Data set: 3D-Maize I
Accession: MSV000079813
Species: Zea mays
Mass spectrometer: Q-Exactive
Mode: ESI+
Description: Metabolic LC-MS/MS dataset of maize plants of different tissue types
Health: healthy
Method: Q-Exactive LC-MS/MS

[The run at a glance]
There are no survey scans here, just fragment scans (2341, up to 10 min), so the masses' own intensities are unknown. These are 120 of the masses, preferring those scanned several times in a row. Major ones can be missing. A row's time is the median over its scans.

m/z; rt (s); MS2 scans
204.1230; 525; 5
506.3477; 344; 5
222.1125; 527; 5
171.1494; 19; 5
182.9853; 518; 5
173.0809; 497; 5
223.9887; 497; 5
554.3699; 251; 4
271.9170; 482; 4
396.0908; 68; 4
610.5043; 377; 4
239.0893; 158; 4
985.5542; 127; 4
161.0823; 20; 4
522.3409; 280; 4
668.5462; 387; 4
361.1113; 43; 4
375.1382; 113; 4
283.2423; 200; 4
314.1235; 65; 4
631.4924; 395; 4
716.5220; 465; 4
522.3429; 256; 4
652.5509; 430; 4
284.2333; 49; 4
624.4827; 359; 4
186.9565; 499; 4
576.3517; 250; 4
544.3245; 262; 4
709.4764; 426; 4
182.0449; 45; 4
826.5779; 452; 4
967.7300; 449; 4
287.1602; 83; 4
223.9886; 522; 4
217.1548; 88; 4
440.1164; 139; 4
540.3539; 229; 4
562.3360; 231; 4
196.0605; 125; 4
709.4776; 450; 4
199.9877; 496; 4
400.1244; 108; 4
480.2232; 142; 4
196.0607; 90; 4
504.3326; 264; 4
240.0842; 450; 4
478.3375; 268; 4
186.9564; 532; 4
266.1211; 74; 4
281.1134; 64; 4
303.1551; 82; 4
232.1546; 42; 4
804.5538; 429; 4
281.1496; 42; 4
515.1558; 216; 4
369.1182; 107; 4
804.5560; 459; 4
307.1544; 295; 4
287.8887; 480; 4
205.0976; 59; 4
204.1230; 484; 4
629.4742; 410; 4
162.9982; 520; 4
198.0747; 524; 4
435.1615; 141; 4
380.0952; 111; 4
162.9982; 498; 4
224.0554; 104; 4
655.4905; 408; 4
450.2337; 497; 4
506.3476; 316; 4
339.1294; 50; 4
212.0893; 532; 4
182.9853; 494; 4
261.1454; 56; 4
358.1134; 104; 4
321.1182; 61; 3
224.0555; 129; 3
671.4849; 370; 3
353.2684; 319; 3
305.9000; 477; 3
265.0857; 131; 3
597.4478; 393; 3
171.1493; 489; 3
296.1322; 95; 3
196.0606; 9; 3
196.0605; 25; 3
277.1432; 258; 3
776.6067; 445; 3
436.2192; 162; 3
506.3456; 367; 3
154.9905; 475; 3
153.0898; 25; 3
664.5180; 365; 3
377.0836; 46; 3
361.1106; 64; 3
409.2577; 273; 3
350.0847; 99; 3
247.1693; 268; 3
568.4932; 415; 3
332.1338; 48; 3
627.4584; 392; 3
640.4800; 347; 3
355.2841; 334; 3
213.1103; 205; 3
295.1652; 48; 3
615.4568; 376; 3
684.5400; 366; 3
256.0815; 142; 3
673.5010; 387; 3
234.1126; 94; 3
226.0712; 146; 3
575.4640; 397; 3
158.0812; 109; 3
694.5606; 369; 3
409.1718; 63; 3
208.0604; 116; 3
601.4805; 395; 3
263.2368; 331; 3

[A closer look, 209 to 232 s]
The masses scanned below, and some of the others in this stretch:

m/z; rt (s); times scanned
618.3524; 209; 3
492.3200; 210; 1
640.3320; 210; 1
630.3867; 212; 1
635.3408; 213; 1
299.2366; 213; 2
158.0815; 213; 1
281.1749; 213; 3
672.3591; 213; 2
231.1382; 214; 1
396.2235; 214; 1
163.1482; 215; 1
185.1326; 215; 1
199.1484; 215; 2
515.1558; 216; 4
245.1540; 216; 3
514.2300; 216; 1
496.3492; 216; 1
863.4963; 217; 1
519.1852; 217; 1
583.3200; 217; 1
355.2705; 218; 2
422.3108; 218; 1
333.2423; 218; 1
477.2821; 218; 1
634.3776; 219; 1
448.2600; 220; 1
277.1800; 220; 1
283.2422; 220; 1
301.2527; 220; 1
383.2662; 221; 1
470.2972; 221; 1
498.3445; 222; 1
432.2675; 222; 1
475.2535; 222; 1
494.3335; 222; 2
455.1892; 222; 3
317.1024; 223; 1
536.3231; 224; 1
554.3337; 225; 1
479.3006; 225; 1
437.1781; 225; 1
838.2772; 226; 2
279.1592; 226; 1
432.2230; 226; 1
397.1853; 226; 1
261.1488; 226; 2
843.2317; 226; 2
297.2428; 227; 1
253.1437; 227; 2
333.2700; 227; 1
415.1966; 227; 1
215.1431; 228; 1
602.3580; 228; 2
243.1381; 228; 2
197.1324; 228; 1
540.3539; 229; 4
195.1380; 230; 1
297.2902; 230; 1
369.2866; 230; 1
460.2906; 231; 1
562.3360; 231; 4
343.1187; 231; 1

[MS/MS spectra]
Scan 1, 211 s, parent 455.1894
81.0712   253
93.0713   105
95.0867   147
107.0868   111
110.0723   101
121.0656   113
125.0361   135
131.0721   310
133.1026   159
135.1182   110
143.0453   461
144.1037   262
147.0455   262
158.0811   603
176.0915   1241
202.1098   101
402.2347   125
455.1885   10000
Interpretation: Ion formula C20H32NaO10+; adduct and structure open. Another ion of the same compound would help confirm this.

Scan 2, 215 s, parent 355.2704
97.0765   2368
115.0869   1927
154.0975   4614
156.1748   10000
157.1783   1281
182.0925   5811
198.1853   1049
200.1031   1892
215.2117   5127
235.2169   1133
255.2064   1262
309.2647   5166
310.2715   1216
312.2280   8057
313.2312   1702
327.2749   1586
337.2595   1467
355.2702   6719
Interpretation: Ion C18H35N4O3+; neutral C18H34N4O3, RDBE 4; structure open.
Peak formulas, by exact mass:
  m/z 97.0765 C5H9N2+
  m/z 115.0869 C5H11N2O+
  m/z 154.0975 C7H12N3O+
  m/z 156.1748 C10H22N+
  m/z 182.0925 C8H12N3O2+
  m/z 198.1853 C12H24NO+
  m/z 200.1031 C8H14N3O3+
  m/z 215.2117 C12H27N2O+
  m/z 235.2169 C15H27N2+
  m/z 255.2064 C14H27N2O2+
  m/z 309.2647 C17H33N4O+ loss of CH2O2
  m/z 312.2280 C16H30N3O3+ loss of C2H5N
  m/z 327.2749 C17H35N4O2+ loss of CO
  m/z 337.2595 C18H33N4O2+ loss of H2O
  m/z 355.2702 C18H35N4O3+ precursor

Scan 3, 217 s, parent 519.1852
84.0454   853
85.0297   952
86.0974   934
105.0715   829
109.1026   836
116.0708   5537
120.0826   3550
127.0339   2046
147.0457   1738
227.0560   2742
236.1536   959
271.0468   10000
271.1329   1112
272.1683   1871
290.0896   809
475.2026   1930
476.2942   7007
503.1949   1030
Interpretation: By mass alone: 116.0708 C5H10NO2+.

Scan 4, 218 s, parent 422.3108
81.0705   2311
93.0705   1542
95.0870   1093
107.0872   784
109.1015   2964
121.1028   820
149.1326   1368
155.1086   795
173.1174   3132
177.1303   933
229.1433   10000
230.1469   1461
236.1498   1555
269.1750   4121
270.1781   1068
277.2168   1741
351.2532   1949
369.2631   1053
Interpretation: Likely the lipid MG 18:1;O3 (C21H40O7, [M+NH4]+). Estimated probability 0.71.
Peak formulas, by exact mass:
  m/z 81.0705 C6H9+
  m/z 93.0705 C7H9+
  m/z 109.1015 C8H13+
  m/z 149.1326 C11H17+
  m/z 173.1174 C9H17O3+
  m/z 229.1433 C12H21O4+
  m/z 236.1498 C10H22NO5+
  m/z 277.2168 C18H29O2+
  m/z 351.2532 C21H35O4+
  m/z 369.2631 C21H37O5+ loss of 2 H2O + NH3

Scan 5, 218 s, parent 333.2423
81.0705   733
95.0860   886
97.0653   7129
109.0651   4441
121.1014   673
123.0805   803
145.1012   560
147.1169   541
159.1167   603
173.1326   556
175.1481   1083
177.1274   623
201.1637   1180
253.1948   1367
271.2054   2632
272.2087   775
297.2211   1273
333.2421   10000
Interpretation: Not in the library, but it fragments like Testosterone propionate (CCC(=O)OC1CCC2C3CC=C4CC(=O)CCC4(C)C3CCC12C) offset by -12.0000 = -C. Ion C21H33O3+, neutral C21H32O3. The formula is firmer than the structure.
Peak formulas, by exact mass:
  m/z 81.0705 C6H9+
  m/z 95.0860 C7H11+
  m/z 97.0653 C6H9O+
  m/z 109.0651 C7H9O+
  m/z 123.0805 C8H11O+
  m/z 145.1012 C11H13+
  m/z 147.1169 C11H15+
  m/z 159.1167 C12H15+
  m/z 173.1326 C13H17+
  m/z 175.1481 C13H19+
  m/z 177.1274 C12H17O+
  m/z 201.1637 C15H21+
  m/z 253.1948 C19H25+
  m/z 271.2054 C19H27O+ loss of C2H6O2
  m/z 333.2421 C21H33O3+ precursor

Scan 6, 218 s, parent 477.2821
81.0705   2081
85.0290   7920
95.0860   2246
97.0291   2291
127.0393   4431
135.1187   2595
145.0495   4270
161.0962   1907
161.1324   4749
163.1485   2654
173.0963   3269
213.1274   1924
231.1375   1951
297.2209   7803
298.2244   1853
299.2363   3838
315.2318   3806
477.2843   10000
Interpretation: Mass differences fit C6H12O6 to 297.2209. By mass alone: 163.1485 C12H19+, 161.1324 C12H17+, 127.0393 C6H7O3+, 97.0291 C5H5O2+, 95.0860 C7H11+, 85.0290 C4H5O2+, 81.0705 C6H9+.

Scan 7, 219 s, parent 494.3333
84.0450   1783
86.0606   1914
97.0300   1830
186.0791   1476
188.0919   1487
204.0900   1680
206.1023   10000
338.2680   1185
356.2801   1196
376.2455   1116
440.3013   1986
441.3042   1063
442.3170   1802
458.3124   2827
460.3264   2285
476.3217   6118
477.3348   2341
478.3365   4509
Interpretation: Mass differences fit 2 H2O to 458.3124, 3 H2O to 440.3013. By mass alone: 86.0606 C4H8NO+, 84.0450 C4H6NO+.

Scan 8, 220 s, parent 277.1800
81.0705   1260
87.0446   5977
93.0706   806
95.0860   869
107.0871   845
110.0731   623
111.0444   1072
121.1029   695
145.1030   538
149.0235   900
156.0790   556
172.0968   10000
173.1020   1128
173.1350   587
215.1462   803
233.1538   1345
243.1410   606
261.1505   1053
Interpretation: C17H25O3+; most likely C17H24O3 as [M+H]+. No structure assigned.

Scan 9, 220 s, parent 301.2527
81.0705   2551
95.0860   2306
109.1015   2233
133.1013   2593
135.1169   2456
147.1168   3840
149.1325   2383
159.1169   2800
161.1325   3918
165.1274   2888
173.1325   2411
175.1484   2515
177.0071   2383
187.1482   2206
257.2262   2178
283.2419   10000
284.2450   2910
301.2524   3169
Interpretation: Ion formula C21H33O+; adduct and structure open. Estimated probability 1.00. Class: Steroids and steroid derivatives.
Peak formulas, by exact mass:
  m/z 81.0705 C6H9+
  m/z 95.0860 C7H11+
  m/z 109.1015 C8H13+
  m/z 133.1013 C10H13+
  m/z 135.1169 C10H15+
  m/z 147.1168 C11H15+
  m/z 149.1325 C11H17+
  m/z 159.1169 C12H15+
  m/z 161.1325 C12H17+
  m/z 165.1274 C11H17O+
  m/z 173.1325 C13H17+
  m/z 175.1484 C13H19+
  m/z 187.1482 C14H19+
  m/z 257.2262 C19H29+ loss of C2H4O
  m/z 283.2419 C21H31+ loss of H2O
  m/z 301.2524 C21H33O+ precursor

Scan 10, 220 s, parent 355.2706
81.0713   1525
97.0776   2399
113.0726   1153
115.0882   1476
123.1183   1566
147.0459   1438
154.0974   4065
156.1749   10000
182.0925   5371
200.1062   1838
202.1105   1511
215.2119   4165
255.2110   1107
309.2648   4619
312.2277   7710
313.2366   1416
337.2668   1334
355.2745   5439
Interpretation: Mass differences fit CH2O2 to 309.2648. By mass alone: 156.1749 C10H22N+, 154.0974 C7H12N3O+. Ranked ion formulas (unconfirmed): C18H35N4O3+, score 0.48.

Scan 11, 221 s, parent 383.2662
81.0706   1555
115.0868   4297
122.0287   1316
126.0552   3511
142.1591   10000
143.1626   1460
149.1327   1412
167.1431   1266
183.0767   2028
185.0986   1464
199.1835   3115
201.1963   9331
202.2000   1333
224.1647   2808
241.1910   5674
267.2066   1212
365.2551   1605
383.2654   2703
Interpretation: Ranked ion formulas (unconfirmed): C19H35N4O4+, score 0.56. Top candidate: [M+H]+ of C19H34N4O4. Assuming C19H35N4O4+: assigned ions: 365.2551 C19H33N4O3+, 267.2066 C15H27N2O2+, 241.1910 C13H25N2O2+, 224.1647 C13H22NO2+, 201.1963 C11H25N2O+, 183.0767 C8H11N2O3+, 167.1431 C11H19O+, 149.1327 C11H17+, 142.1591 C9H20N+, 126.0552 C6H8NO2+, 115.0868 C5H11N2O+, 81.0706 C6H9+.

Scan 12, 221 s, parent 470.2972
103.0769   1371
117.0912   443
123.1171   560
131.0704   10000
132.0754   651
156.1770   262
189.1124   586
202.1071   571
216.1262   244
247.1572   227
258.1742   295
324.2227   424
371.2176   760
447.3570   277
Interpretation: Best ion formula, uncertain: C21H44NO10+. Estimated probability 0.71.
Peak formulas, by exact mass:
  m/z 117.0912 C6H13O2+
  m/z 131.0704 C6H11O3+
  m/z 189.1124 C9H17O4+
  m/z 202.1071 C9H16NO4+

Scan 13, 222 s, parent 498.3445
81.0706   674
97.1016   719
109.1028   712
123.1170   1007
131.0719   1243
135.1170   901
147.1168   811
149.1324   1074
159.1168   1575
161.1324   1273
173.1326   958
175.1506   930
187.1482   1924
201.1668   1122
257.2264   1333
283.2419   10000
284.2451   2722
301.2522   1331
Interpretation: C27H48NO7+; most likely C27H44O7 as [M+NH4]+. No structure assigned.

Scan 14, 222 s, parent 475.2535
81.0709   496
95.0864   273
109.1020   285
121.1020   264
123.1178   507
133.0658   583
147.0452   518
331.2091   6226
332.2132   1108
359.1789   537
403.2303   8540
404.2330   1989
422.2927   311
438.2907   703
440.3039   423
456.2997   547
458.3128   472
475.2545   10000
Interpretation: Best ion formula, uncertain: C21H40NaO10+. Another ion of the same compound would help confirm this. Estimated probability 0.55.
Peak formulas, by exact mass:
  m/z 81.0709 C6H9+
  m/z 133.0658 C9H9O+
  m/z 147.0452 C9H7O2+
  m/z 331.2091 C15H32NaO6+
  m/z 403.2303 C18H36NaO8+ loss of C3H4O2
  m/z 475.2545 C21H40NaO10+ precursor

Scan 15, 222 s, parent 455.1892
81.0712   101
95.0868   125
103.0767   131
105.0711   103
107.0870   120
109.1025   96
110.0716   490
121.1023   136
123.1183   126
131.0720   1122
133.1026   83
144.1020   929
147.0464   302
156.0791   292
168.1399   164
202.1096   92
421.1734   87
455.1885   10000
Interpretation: Best ion formula, uncertain: C20H32NaO10+. Another ion of the same compound would help confirm this.

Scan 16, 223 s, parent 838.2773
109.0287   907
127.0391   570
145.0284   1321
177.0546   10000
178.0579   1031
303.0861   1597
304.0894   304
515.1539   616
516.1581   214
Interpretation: [M+NH4]+ of C38H44O20: Smiglaside C (Not validated), COc1cc(C=CC(=O)OCC2OC(CO)(OC3OC(COC(C)=O)C(OC(C)=O)C(O)C3OC(C)=O)C(OC(=O)C=Cc3ccc(O)c(OC)c3)C2O)ccc1O, or an isomer much like it. Estimated probability 0.99.
Peak formulas, by exact mass:
  m/z 109.0287 C6H5O2+
  m/z 127.0391 C6H7O3+
  m/z 145.0284 C9H5O2+
  m/z 177.0546 C10H9O3+
  m/z 303.0861 C16H15O6+
  m/z 515.1539 C26H27O11+
Ranked candidates for C38H44O20 [M+NH4]+:
  Smiglaside C (Not validated), COc1cc(C=CC(=O)OCC2OC(CO)(OC3OC(COC(C)=O)C(OC(C)=O)C(O)C3OC(C)=O)C(OC(=O)C=Cc3ccc(O)c(OC)c3)C2O)ccc1O: 35%
  COc1cc(C=CC(=O)OCC2OC(COC(C)=O)(OC3OC(COC(C)=O)C(O)C(O)C3O)C(OC(=O)C=Cc3ccc(O)c(OC)c3)C2OC(C)=O)ccc1O: 3%
  something else: 62%

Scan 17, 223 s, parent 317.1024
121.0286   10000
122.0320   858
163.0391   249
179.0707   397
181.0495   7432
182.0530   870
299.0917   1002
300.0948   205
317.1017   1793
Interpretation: C17H17O6+; most likely C17H16O6 as [M+H]+. No structure assigned. Estimated probability 0.99.
Peak formulas, by exact mass:
  m/z 121.0286 C7H5O2+
  m/z 181.0495 C9H9O4+
  m/z 299.0917 C17H15O5+ loss of H2O
  m/z 317.1017 C17H17O6+ precursor
Ranked candidates for C17H16O6 [M+H]+:
  COc1cc(O)c(C(=O)CC(=O)c2ccc(O)cc2)c(OC)c1: 13%
  something else: 87%

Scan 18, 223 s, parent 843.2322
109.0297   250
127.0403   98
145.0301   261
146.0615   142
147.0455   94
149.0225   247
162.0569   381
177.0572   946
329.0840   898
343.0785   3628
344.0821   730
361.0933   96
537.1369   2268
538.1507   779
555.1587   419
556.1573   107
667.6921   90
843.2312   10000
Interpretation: Appears at about the same time as scan 16, and together they fit one molecule, C38H44O20, as [M+NH4]+ there and [M+Na]+ here. [M+Na]+ of C38H44O20: Smiglaside C (Not validated), COc1cc(C=CC(=O)OCC2OC(CO)(OC3OC(COC(C)=O)C(OC(C)=O)C(O)C3OC(C)=O)C(OC(=O)C=Cc3ccc(O)c(OC)c3)C2O)ccc1O, or an isomer much like it. Estimated probability 0.93.
Peak formulas, by exact mass:
  m/z 329.0840 C12H18NaO9+
  m/z 343.0785 C16H16NaO7+
  m/z 537.1369 C26H26NaO11+
  m/z 538.1507 C19H31NaO16+•
  m/z 555.1587 C21H31O17+
  m/z 843.2312 C38H44NaO20+ precursor
Ranked candidates for C38H44O20 [M+Na]+:
  Smiglaside C (Not validated), COc1cc(C=CC(=O)OCC2OC(CO)(OC3OC(COC(C)=O)C(OC(C)=O)C(O)C3OC(C)=O)C(OC(=O)C=Cc3ccc(O)c(OC)c3)C2O)ccc1O: 42%
  COc1cc(C=CC(=O)OCC2OC(COC(C)=O)(OC3OC(COC(C)=O)C(O)C(O)C3OC(C)=O)C(OC(=O)C=Cc3ccc(O)c(OC)c3)C2O)ccc1O: 4%
  something else: 54%

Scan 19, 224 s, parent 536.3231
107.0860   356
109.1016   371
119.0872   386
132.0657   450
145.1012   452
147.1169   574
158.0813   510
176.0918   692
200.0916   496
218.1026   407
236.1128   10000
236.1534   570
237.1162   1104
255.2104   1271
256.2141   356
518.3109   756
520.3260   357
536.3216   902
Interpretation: Ranked ion formulas (unconfirmed): C29H46NO8+, score 0.77. Top candidate: [M+H]+ of C29H45NO8. Assuming C29H46NO8+: peaks explained: 518.3109 C29H44NO7+, 255.2104 C19H27+, 236.1128 C9H18NO6+, 218.1026 C9H16NO5+, 200.0916 C9H14NO4+, 176.0918 C7H14NO4+, 158.0813 C7H12NO3+, 147.1169 C11H15+, 145.1012 C11H13+, 132.0657 C5H10NO3+.

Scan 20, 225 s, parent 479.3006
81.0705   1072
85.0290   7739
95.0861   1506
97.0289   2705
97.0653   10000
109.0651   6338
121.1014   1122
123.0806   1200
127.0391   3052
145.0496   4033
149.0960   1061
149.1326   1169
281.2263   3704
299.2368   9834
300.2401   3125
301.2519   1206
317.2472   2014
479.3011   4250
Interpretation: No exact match. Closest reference: testosterone glucoside, CC12CCC(=O)C=C1CCC1C2CCC2(C)C(OC3OC(CO)C(O)C(O)C3O)CCC12 ([M+H]+ 451.2690), shifted by +28.0313 (+C2H4). That gives C27H42O7 ([M+H]+). The link is tentative.
Peak formulas, by exact mass:
  m/z 81.0705 C6H9+
  m/z 85.0290 C4H5O2+
  m/z 95.0861 C7H11+
  m/z 97.0289 C5H5O2+
  m/z 97.0653 C6H9O+
  m/z 109.0651 C7H9O+
  m/z 123.0806 C8H11O+
  m/z 127.0391 C6H7O3+
  m/z 145.0496 C6H9O4+
  m/z 149.1326 C11H17+
  m/z 281.2263 C21H29+
  m/z 299.2368 C21H31O+
  m/z 317.2472 C21H33O2+
  m/z 479.3011 C27H43O7+ precursor

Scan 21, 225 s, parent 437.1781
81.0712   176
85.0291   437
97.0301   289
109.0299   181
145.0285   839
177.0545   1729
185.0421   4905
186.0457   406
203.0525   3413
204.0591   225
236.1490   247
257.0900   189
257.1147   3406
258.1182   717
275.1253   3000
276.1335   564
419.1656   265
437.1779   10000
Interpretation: C20H30NaO9+; most likely C20H30O9 as [M+Na]+. No structure assigned. Estimated probability 0.97.
Peak formulas, by exact mass:
  m/z 85.0291 C4H5O2+
  m/z 145.0285 C9H5O2+
  m/z 177.0545 C10H9O3+
  m/z 185.0421 C6H10NaO5+
  m/z 203.0525 C6H12NaO6+
  m/z 257.1147 C14H18NaO3+
  m/z 275.1253 C14H20NaO4+
  m/z 276.1335 C14H21NaO4+•
  m/z 437.1779 C20H30NaO9+ precursor

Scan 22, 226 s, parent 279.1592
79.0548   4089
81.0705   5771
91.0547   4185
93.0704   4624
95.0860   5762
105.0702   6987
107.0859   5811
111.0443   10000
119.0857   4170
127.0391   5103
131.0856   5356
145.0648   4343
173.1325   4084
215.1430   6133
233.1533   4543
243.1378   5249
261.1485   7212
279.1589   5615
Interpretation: [M+H]+ of C16H22O4; a weak lead is 7-oxobrefeldin A, CC1CCCC=CC2CC(=O)CC2C(O)C=CC(=O)O1 or something close to it. Estimated probability 0.53.
Peak formulas, by exact mass:
  m/z 79.0548 C6H7+
  m/z 81.0705 C6H9+
  m/z 91.0547 C7H7+
  m/z 93.0704 C7H9+
  m/z 95.0860 C7H11+
  m/z 105.0702 C8H9+
  m/z 107.0859 C8H11+
  m/z 111.0443 C6H7O2+
  m/z 119.0857 C9H11+
  m/z 127.0391 C6H7O3+
  m/z 131.0856 C10H11+
  m/z 145.0648 C10H9O+
  m/z 173.1325 C13H17+
  m/z 215.1430 C15H19O+ loss of CH2O2 + H2O
  m/z 233.1533 C15H21O2+ loss of CH2O2
  m/z 243.1378 C16H19O2+ loss of 2 H2O
  m/z 261.1485 C16H21O3+ loss of H2O
  m/z 279.1589 C16H23O4+ precursor
Ranked candidates for C16H22O4 [M+H]+:
  7-oxobrefeldin A, CC1CCCC=CC2CC(=O)CC2C(O)C=CC(=O)O1: 42%
  something else: 58%

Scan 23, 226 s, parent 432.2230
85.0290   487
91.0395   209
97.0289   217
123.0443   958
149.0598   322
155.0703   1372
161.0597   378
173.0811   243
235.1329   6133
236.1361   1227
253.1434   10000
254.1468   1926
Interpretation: Elutes with scan 21, and the two masses fit one molecule, C20H30O9, as [M+Na]+ there and [M+NH4]+ here. That would make the ion C20H34NO9+.
Peak formulas, by exact mass:
  m/z 85.0290 C4H5O2+
  m/z 123.0443 C7H7O2+
  m/z 155.0703 C8H11O3+
  m/z 235.1329 C14H19O3+
  m/z 253.1434 C14H21O4+
Ranked candidates for C20H30O9 [M+NH4]+:
  CCCCCCCc1cc(OC2OC(CO)C(O)C(O)C2O)cc(O)c1C(=O)O (in silico): 15%
  CCCCCCCc1cc(O)cc(OC2OC(CO)C(O)C(O)C2O)c1C(=O)O (in silico): 3%
  something else: 82%

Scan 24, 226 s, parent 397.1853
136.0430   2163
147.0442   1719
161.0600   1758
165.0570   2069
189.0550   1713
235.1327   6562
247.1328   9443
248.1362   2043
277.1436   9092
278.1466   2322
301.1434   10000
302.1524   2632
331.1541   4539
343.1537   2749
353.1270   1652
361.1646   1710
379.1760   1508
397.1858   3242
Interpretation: Ion formula C20H29O8+; adduct and structure open. Estimated probability 1.00.
Peak formulas, by exact mass:
  m/z 147.0442 C9H7O2+
  m/z 161.0600 C10H9O2+
  m/z 189.0550 C11H9O3+
  m/z 235.1327 C14H19O3+
  m/z 247.1328 C15H19O3+
  m/z 277.1436 C16H21O4+
  m/z 301.1434 C18H21O4+
  m/z 302.1524 C18H22O4+•
  m/z 331.1541 C19H23O5+
  m/z 343.1537 C20H23O5+ loss of 3 H2O
  m/z 361.1646 C20H25O6+ loss of 2 H2O
  m/z 379.1760 C20H27O7+ loss of H2O
  m/z 397.1858 C20H29O8+ precursor

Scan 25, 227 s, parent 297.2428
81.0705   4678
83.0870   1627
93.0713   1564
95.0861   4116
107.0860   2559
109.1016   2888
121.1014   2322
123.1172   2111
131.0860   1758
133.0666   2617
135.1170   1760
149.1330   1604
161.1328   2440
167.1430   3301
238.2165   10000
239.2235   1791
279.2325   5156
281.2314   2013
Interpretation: Ion formula C18H33O3+; adduct and structure open. Estimated probability 1.00.
Peak formulas, by exact mass:
  m/z 81.0705 C6H9+
  m/z 95.0861 C7H11+
  m/z 107.0860 C8H11+
  m/z 109.1016 C8H13+
  m/z 131.0860 C10H11+
  m/z 135.1170 C10H15+
  m/z 149.1330 C11H17+
  m/z 161.1328 C12H17+
  m/z 167.1430 C11H19O+
  m/z 279.2325 C18H31O2+ loss of H2O

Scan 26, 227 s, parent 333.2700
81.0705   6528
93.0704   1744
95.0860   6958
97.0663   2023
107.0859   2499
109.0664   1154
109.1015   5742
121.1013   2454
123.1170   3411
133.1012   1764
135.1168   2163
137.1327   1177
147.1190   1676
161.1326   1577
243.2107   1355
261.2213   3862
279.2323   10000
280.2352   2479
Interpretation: By mass alone: 133.1012 C10H13+, 109.1015 C8H13+, 107.0859 C8H11+, 95.0860 C7H11+, 93.0704 C7H9+, 81.0705 C6H9+.

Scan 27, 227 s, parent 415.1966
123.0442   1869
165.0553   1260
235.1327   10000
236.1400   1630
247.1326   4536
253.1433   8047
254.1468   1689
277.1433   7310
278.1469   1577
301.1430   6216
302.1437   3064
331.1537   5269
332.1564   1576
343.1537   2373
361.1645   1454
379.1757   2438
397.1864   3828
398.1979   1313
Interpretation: Elutes with scan 21, and together they fit one molecule, C20H30O9, as [M+Na]+ there and [M+H]+ here. That would make the ion C20H31O9+.
Peak formulas, by exact mass:
  m/z 123.0442 C7H7O2+
  m/z 165.0553 C9H9O3+
  m/z 235.1327 C14H19O3+
  m/z 247.1326 C15H19O3+
  m/z 253.1433 C14H21O4+
  m/z 277.1433 C16H21O4+
  m/z 301.1430 C18H21O4+
  m/z 331.1537 C19H23O5+
  m/z 343.1537 C20H23O5+
  m/z 361.1645 C20H25O6+ loss of 3 H2O
  m/z 379.1757 C20H27O7+ loss of 2 H2O
  m/z 397.1864 C20H29O8+ loss of H2O

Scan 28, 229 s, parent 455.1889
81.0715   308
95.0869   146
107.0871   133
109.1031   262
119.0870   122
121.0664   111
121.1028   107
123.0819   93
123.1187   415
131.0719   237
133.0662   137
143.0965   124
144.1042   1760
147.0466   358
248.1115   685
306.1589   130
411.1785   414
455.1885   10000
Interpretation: Ion formula C20H32NaO10+; adduct and structure open. Another ion of the same compound would help confirm this.

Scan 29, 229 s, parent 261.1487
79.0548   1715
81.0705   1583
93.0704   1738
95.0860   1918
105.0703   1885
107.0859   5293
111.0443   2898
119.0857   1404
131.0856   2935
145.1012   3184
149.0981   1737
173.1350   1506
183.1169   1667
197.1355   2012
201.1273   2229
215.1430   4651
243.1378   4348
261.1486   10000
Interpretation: Appears at about the same time as scan 22, and the two masses fit one molecule, C16H22O4, as [M+H]+ there and [M+H-H2O]+ here. So this ion is probably C16H21O3+.
Peak formulas, by exact mass:
  m/z 79.0548 C6H7+
  m/z 81.0705 C6H9+
  m/z 93.0704 C7H9+
  m/z 95.0860 C7H11+
  m/z 105.0703 C8H9+
  m/z 107.0859 C8H11+
  m/z 111.0443 C6H7O2+
  m/z 119.0857 C9H11+
  m/z 131.0856 C10H11+
  m/z 145.1012 C11H13+
  m/z 183.1169 C14H15+ loss of C2H6O3
  m/z 201.1273 C14H17O+ loss of C2H4O2
  m/z 215.1430 C15H19O+ loss of CH2O2
  m/z 243.1378 C16H19O2+ loss of H2O
  m/z 261.1486 C16H21O3+ precursor

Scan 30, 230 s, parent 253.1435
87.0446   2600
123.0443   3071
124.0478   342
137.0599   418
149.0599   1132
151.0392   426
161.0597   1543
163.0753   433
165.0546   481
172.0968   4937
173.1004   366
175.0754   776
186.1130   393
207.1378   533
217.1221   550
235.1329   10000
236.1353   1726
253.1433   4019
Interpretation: Ion formula C14H21O4+; adduct and structure open. Estimated probability 0.99.
Peak formulas, by exact mass:
  m/z 87.0446 C4H7O2+
  m/z 123.0443 C7H7O2+
  m/z 137.0599 C8H9O2+
  m/z 149.0599 C9H9O2+
  m/z 151.0392 C8H7O3+
  m/z 163.0753 C10H11O2+ loss of C4H10O2
  m/z 165.0546 C9H9O3+ loss of C5H12O
  m/z 175.0754 C11H11O2+
  m/z 207.1378 C13H19O2+ loss of CH2O2
  m/z 217.1221 C14H17O2+ loss of 2 H2O
  m/z 235.1329 C14H19O3+ loss of H2O
  m/z 253.1433 C14H21O4+ precursor

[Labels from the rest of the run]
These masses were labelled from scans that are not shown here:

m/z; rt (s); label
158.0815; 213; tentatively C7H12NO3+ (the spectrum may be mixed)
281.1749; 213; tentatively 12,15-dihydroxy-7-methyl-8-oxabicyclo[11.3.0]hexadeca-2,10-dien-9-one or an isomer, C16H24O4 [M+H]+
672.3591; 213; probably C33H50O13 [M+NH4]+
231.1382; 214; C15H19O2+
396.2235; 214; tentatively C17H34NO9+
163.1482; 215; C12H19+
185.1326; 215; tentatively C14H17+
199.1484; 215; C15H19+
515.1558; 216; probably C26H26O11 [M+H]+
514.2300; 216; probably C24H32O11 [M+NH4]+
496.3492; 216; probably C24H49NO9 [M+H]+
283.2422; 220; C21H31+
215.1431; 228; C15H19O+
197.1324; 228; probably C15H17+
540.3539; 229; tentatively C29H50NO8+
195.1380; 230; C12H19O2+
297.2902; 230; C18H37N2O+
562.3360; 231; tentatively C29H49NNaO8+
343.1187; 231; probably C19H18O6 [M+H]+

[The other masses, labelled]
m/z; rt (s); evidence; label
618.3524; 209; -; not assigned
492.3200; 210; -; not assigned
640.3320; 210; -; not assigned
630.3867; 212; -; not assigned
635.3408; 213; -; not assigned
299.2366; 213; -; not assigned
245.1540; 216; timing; probably [M+H-2H2O]+ of the molecule that gives 281.1749 (C16H24O4)
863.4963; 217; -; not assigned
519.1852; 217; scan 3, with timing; probably [M+Na]+ of the molecule that gives 514.2300 (C24H32O11)
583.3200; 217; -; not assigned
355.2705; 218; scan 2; C18H35N4O3+
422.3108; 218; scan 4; likely MG 18:1;O3, C21H40O7 [M+NH4]+
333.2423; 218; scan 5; C21H33O3+
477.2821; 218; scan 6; not assigned
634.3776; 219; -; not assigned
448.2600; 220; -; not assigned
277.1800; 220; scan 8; probably C17H24O3 [M+H]+
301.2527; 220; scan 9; C21H33O+
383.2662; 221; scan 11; not assigned
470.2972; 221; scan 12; tentatively C21H44NO10+
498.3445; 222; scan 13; probably C27H44O7 [M+NH4]+
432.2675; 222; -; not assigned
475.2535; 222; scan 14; tentatively C21H40NaO10+
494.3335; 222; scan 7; not assigned
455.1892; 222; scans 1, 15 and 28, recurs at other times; probably C20H32NaO10+ (perhaps background, or a peak's tail)
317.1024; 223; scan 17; probably C17H16O6 [M+H]+
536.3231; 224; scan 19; not assigned
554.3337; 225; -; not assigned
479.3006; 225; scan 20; probably C27H42O7 [M+H]+
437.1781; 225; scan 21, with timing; probably [M+Na]+ of the molecule that gives 432.2230 (C20H30O9)
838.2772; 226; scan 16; Smiglaside C (Not validated) or an isomer, C38H44O20 [M+NH4]+
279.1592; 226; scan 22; tentatively 7-oxobrefeldin A or an isomer, C16H22O4 [M+H]+
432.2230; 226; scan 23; probably C20H30O9 [M+NH4]+
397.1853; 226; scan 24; C20H29O8+
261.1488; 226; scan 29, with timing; probably [M+H-H2O]+ of the molecule that gives 279.1592 (tentatively 7-oxobrefeldin A or an isomer)
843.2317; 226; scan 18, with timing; probably [M+Na]+ of the molecule that gives 838.2772 (Smiglaside C (Not validated) or an isomer)
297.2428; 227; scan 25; C18H33O3+
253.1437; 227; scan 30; C14H21O4+
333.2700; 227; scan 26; not assigned
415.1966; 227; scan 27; tentatively C20H31O9+
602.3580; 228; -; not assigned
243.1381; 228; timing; probably [M+H-2H2O]+ of the molecule that gives 279.1592 (tentatively 7-oxobrefeldin A or an isomer)
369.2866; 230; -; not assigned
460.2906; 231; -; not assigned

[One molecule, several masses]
- At 213 s, 2 masses probably come from one molecule, tentatively 12,15-dihydroxy-7-methyl-8-oxabicyclo[11.3.0]hexadeca-2,10-dien-9-one or an isomer (C16H24O4): 281.1749 [M+H]+ and 245.1540 [M+H-2H2O]+.
- At 216 s, 2 masses probably come from one molecule, C24H32O11: 514.2300 [M+NH4]+ and 519.1852 [M+Na]+.
- At 226 s, 2 masses probably come from one molecule, Smiglaside C (Not validated) or an isomer (C38H44O20): 838.2772 [M+NH4]+ and 843.2317 [M+Na]+.
- At 226 s, 3 masses probably come from one molecule, tentatively 7-oxobrefeldin A or an isomer (C16H22O4): 279.1592 [M+H]+, 261.1488 [M+H-H2O]+ and 243.1381 [M+H-2H2O]+.
- At 226 s, 2 masses probably come from one molecule, C20H30O9: 432.2230 [M+NH4]+ and 437.1781 [M+Na]+.